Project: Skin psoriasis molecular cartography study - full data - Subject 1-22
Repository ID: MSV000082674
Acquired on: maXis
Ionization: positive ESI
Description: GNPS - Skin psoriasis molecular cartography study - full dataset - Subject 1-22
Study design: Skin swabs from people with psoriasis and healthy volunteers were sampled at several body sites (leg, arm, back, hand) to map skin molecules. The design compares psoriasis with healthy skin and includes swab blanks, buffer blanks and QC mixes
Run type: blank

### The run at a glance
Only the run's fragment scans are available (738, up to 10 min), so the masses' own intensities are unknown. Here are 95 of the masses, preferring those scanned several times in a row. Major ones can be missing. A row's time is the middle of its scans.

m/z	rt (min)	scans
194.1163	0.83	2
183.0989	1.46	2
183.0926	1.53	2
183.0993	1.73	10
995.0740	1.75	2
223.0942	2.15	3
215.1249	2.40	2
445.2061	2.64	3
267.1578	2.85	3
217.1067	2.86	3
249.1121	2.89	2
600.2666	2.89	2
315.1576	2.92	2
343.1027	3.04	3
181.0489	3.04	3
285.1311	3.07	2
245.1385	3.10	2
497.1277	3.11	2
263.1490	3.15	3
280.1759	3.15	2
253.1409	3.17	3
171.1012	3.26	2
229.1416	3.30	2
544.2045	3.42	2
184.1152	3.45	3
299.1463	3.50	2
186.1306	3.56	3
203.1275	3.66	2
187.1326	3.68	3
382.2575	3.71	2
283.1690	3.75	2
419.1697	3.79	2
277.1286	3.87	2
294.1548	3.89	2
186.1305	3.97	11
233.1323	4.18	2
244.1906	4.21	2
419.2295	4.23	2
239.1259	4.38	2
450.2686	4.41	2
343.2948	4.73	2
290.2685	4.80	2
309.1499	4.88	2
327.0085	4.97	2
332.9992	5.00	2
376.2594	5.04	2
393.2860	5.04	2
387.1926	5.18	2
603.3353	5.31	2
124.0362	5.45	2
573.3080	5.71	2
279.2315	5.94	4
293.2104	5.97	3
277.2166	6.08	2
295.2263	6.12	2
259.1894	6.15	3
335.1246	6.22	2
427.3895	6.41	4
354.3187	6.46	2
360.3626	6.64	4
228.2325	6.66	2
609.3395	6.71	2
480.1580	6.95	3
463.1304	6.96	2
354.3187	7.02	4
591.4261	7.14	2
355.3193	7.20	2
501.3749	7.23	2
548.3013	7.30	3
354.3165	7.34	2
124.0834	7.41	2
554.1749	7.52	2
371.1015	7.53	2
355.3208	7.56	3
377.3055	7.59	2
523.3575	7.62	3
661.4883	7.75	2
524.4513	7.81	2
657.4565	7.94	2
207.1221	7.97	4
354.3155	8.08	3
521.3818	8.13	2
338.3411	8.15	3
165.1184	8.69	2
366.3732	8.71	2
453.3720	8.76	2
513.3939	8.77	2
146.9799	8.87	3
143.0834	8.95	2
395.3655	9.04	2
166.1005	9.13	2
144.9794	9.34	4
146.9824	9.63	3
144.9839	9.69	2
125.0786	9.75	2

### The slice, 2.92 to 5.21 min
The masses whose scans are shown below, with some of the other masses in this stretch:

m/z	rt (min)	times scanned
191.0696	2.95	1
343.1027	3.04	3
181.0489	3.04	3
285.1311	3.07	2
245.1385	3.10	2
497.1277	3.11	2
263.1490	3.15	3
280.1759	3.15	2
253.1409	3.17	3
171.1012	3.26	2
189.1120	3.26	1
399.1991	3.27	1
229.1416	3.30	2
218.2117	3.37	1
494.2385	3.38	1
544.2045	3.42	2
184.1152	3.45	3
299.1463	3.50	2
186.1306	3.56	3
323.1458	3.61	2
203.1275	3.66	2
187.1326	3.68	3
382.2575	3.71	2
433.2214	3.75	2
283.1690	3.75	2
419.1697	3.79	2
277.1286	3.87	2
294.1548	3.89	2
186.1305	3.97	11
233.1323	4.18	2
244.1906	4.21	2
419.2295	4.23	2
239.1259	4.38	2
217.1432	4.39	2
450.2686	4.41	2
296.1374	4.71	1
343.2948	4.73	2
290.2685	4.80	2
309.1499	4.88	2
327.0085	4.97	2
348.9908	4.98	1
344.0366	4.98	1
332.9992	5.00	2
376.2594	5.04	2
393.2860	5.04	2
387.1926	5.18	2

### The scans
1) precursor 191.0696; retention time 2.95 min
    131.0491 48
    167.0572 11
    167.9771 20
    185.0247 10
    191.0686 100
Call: Likely formula C11H10O3 ([M+H]+, ion C11H11O3+). (p = 0.77).
Peak formulas, by exact mass: 131.0491 = C9H7O+ (loss of C2H4O2) | 191.0686 = C11H11O3+ (precursor)

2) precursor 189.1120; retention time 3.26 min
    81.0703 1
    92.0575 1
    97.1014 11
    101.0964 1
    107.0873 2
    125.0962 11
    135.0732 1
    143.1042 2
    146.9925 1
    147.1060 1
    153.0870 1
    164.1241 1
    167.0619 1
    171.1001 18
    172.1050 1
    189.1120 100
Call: Azelaic acid, C9H16O4, [M+H]+, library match (level 2). SMILES O=C(O)CCCCCCCC(=O)O.
Peak formulas, by exact mass: 97.1014 = C7H13+ (loss of C2H4O4) | 125.0962 = C8H13O+ (loss of CH2O2 + H2O) | 171.1001 = C9H15O3+ (loss of H2O) | 189.1120 = C9H17O4+ (precursor)

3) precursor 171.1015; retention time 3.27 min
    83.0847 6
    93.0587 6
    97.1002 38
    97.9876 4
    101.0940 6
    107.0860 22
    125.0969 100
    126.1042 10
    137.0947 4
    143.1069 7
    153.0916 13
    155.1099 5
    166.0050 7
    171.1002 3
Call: Comes out with scan 2, and the two masses fit one molecule, C9H16O4, as [M+H]+ there and [M+H-H2O]+ here. So this ion is probably C9H15O3+.
Peak formulas, by exact mass: 83.0847 = C6H11+ (loss of C3H4O3) | 97.1002 = C7H13+ (loss of C2H2O3) | 107.0860 = C8H11+ (loss of CH2O2 + H2O) | 125.0969 = C8H13O+ (loss of CH2O2) | 143.1069 = C8H15O2+ (loss of CO) | 153.0916 = C9H13O2+ (loss of H2O) | 171.1002 = C9H15O3+ (precursor)

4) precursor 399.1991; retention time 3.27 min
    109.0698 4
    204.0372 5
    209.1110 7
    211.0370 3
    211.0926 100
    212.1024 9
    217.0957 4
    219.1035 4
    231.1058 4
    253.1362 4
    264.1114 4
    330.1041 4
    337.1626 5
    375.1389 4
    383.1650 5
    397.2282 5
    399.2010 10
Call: Elutes with scan 2, and together they fit one molecule, C9H16O4, as [M+H]+ there and [2M+Na]+ here. The ion is then C18H32NaO8+.
Peak formulas, by exact mass: 211.0926 = C9H16NaO4+ | 383.1650 = C17H28NaO8+ (loss of CH4) | 399.2010 = C18H32NaO8+ (precursor)

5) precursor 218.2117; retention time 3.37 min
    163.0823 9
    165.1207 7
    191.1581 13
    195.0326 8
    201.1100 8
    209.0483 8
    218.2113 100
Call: Best ion formula, uncertain: C12H28NO2+.

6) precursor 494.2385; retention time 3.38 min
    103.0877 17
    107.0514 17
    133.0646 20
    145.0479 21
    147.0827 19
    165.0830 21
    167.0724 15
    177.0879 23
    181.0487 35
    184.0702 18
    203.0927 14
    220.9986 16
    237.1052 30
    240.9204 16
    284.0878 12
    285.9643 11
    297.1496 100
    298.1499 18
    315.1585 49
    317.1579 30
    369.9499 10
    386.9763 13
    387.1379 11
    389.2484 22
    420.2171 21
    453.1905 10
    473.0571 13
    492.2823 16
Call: Likely formula C25H32O9 ([M+NH4]+, ion C25H36NO9+). (p = 0.84).
Possible structures for C25H32O9 [M+NH4]+ (probability): O=C(CCc1ccc(O)cc1)CC(CCc1ccc(O)cc1)OC1OC(CO)C(O)C(O)C1O 36% | O=C(CCc1ccc(O)cc1)CC(CCc1ccc(O)c(O)c1)COC1OCC(O)C(O)C1O 3% | something else 61%
Peak formulas, by exact mass: 133.0646 = C9H9O+ | 167.0724 = C12H9N+• | 181.0487 = C9H9O4+ | 203.0927 = C9H15O5+ | 284.0878 = C13H16O7+• | 297.1496 = C19H21O3+ | 298.1499 = C11H24NO8+ | 315.1585 = C19H23O4+ | 317.1579 = C15H25O7+ | 420.2171 = C23H32O7+•

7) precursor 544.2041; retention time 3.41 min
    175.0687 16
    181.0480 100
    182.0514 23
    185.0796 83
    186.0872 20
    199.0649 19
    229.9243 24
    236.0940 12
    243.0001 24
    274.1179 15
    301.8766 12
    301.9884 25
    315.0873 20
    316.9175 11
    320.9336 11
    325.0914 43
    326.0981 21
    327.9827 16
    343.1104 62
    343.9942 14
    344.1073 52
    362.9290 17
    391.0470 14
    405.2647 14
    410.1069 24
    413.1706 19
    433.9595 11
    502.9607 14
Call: The ion is C24H34NO13+. This scan alone may not settle the call. (p = 0.95).
Peak formulas, by exact mass: 181.0480 = C9H9O4+ | 185.0796 = C9H13O4+ | 243.0001 = C8H5NO8+• | 274.1179 = C16H18O4+• | 301.9884 = C10H6O11+• | 325.0914 = C15H17O8+ | 326.0981 = C15H18O8+• | 344.1073 = C15H20O9+• | 410.1069 = C18H20NO10+ | 413.1706 = C19H27NO9+•

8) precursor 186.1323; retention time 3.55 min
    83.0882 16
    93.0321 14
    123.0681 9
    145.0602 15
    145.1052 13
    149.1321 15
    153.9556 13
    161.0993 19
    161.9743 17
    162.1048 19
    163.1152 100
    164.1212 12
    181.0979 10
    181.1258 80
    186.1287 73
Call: Unknown.

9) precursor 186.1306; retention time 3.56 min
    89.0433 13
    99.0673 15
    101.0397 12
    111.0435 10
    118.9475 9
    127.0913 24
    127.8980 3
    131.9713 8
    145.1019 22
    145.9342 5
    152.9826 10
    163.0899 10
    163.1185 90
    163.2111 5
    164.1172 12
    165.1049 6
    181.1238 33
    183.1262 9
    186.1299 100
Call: Small ions: 101.0397 C8H5+.

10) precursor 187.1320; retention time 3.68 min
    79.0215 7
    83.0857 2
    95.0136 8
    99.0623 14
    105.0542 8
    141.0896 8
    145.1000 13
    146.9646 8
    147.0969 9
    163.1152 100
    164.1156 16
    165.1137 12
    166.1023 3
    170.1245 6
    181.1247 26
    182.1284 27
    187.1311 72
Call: Best ion formula, uncertain: C10H19O3+. This scan alone may not settle the call. Much of the strong signal is not assigned to this ion.

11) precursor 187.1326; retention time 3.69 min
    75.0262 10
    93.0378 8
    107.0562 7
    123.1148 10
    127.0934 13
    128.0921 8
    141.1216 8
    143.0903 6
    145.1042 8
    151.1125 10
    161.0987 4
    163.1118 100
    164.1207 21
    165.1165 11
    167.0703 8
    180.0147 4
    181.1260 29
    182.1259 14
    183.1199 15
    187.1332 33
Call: The ion is C10H19O3+. This scan alone may not settle the call. Much of the strong signal is not assigned to this ion.

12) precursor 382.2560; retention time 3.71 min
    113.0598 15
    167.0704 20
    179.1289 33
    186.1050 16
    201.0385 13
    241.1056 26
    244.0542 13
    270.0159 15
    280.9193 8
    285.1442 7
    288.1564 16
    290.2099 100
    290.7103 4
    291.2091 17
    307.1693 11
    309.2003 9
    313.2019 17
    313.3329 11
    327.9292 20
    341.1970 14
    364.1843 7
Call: Formula candidates: C21H36NO5+, score 0.08.

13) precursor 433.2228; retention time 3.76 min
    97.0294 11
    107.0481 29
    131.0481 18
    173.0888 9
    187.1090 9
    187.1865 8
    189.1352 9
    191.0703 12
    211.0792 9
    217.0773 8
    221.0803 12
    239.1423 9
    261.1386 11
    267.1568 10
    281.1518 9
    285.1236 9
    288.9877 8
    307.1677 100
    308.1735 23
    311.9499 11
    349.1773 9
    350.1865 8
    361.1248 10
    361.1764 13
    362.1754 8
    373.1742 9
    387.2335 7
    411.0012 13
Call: Likely formula C24H32O7 ([M+H]+, ion C24H33O7+). This scan alone may not settle the call. (p = 0.92).
Peak formulas, by exact mass: 97.0294 = C5H5O2+ | 107.0481 = C7H7O+ | 131.0481 = C9H7O+ | 191.0703 = C11H11O3+ | 221.0803 = C12H13O4+ | 239.1423 = C17H19O+ | 267.1568 = C15H23O4+ | 281.1518 = C19H21O2+ | 307.1677 = C21H23O2+ | 349.1773 = C23H25O3+

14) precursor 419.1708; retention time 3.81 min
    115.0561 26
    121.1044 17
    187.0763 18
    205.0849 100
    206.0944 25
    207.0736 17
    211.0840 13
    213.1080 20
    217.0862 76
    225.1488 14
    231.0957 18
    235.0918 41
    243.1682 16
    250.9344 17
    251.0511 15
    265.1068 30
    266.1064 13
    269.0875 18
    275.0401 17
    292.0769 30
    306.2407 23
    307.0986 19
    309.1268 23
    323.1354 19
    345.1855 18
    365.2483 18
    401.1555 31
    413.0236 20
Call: Likely formula C22H26O8 ([M+H]+, ion C22H27O8+). Much of the strong signal is not assigned to this ion.

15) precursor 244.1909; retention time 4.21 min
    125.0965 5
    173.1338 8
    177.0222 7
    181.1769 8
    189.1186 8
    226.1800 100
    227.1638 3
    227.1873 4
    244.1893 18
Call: Likely formula C13H25NO3 ([M+H]+, ion C13H26NO3+). (p = 0.94).
Peak formulas, by exact mass: 125.0965 = C8H13O+ | 226.1800 = C13H24NO2+ (loss of H2O) | 244.1893 = C13H26NO3+ (precursor)

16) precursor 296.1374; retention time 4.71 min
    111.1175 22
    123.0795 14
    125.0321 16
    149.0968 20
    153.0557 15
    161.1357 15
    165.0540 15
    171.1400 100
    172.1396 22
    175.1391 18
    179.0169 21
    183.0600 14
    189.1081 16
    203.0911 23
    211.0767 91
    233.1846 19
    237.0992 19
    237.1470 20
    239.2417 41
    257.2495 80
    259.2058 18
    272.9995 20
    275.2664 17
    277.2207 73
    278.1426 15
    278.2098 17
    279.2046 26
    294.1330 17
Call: Small ions: 149.0968 C10H13O+, 111.1175 C8H15+.

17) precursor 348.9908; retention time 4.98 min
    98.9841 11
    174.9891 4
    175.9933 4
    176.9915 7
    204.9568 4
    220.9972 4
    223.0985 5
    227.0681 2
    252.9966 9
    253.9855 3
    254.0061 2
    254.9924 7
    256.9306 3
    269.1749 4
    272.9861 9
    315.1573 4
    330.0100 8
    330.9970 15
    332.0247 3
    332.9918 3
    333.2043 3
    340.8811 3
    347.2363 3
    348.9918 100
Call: The ion is C9H18Cl3NaO4P+. Another ion of the same compound would help confirm this.

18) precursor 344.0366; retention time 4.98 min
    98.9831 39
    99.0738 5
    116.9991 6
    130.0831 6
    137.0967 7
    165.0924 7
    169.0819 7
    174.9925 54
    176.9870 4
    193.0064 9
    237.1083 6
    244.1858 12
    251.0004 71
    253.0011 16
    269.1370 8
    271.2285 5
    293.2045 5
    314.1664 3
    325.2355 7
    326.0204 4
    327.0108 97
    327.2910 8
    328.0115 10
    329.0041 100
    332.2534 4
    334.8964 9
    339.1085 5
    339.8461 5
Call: Precursor loses NH3 to 327.0108. Small ions: 137.0967 C9H13O+.

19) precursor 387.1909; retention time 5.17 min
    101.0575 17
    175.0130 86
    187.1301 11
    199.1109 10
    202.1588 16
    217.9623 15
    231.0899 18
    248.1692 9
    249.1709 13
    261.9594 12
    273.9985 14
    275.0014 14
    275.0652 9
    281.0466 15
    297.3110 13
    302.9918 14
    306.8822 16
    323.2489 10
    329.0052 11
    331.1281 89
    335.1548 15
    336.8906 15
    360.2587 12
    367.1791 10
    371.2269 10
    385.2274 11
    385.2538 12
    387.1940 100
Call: Likely formula C21H26N2O5 ([M+H]+, ion C21H27N2O5+).

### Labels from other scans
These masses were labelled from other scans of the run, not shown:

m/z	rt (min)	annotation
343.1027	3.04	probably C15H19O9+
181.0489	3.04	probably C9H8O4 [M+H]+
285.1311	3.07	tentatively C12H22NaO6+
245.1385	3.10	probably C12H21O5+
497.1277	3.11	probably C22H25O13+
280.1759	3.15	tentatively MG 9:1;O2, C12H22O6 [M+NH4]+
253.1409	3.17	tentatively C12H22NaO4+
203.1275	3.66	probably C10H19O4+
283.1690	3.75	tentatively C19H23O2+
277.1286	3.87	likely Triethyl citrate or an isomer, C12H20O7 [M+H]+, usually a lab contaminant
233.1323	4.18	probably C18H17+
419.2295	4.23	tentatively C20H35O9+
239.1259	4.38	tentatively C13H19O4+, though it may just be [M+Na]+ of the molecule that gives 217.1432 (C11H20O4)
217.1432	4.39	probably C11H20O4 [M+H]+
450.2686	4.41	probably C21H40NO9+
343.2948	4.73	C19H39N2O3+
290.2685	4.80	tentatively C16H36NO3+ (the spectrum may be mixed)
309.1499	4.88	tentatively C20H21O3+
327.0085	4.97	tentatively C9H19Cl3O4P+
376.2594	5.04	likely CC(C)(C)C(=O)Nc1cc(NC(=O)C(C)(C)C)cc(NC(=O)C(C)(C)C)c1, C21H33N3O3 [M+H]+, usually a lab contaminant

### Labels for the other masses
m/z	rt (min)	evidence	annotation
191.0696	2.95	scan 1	probably C11H10O3 [M+H]+
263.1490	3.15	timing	probably [M+H]+ of the molecule that gives 280.1759 (tentatively MG 9:1;O2)
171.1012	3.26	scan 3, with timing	probably [M+H-H2O]+ of the molecule that gives 189.1120 (putatively Azelaic acid)
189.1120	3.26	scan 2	putatively Azelaic acid, C9H16O4 [M+H]+
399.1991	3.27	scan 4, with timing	probably [2M+Na]+ of the molecule that gives 189.1120 (putatively Azelaic acid)
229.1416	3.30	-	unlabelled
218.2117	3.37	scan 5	tentatively C12H28NO2+
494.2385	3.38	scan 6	probably C25H32O9 [M+NH4]+
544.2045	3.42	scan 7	probably C24H34NO13+
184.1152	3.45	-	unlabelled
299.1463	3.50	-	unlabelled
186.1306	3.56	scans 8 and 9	unlabelled
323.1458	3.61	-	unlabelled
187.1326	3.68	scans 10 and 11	tentatively C10H19O3+ (the spectrum may be mixed)
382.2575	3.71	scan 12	unlabelled
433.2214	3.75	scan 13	probably C24H32O7 [M+H]+
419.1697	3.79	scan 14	probably C22H26O8 [M+H]+ (the spectrum may be mixed)
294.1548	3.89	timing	probably [M+NH4]+ of the molecule that gives 277.1286 (likely Triethyl citrate or an isomer), usually a lab contaminant
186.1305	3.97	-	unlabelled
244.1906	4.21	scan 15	probably C13H25NO3 [M+H]+
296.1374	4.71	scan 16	unlabelled
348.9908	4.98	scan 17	probably C9H18Cl3NaO4P+
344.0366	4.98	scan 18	unlabelled
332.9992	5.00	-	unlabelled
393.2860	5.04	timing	probably [M+NH4]+ of the molecule that gives 376.2594 (C21H33N3O3), usually a lab contaminant
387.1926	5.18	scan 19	probably C21H26N2O5 [M+H]+

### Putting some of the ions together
- At 3.15 min, 2 masses probably come from one molecule, tentatively MG 9:1;O2 (C12H22O6): 280.1759 [M+NH4]+ and 263.1490 [M+H]+.
- At 3.26 min, 3 masses probably come from one molecule, putatively Azelaic acid (C9H16O4): 189.1120 [M+H]+, 171.1012 [M+H-H2O]+ and 399.1991 [2M+Na]+.
- At 3.87 min, 2 masses probably come from one molecule, likely Triethyl citrate or an isomer (C12H20O7), usually a lab contaminant: 277.1286 [M+H]+ and 294.1548 [M+NH4]+.
- At 5.04 min, 2 masses probably come from one molecule, likely CC(C)(C)C(=O)Nc1cc(NC(=O)C(C)(C)C)cc(NC(=O)C(C)(C)C)c1 (C21H33N3O3), usually a lab contaminant: 376.2594 [M+H]+ and 393.2860 [M+NH4]+.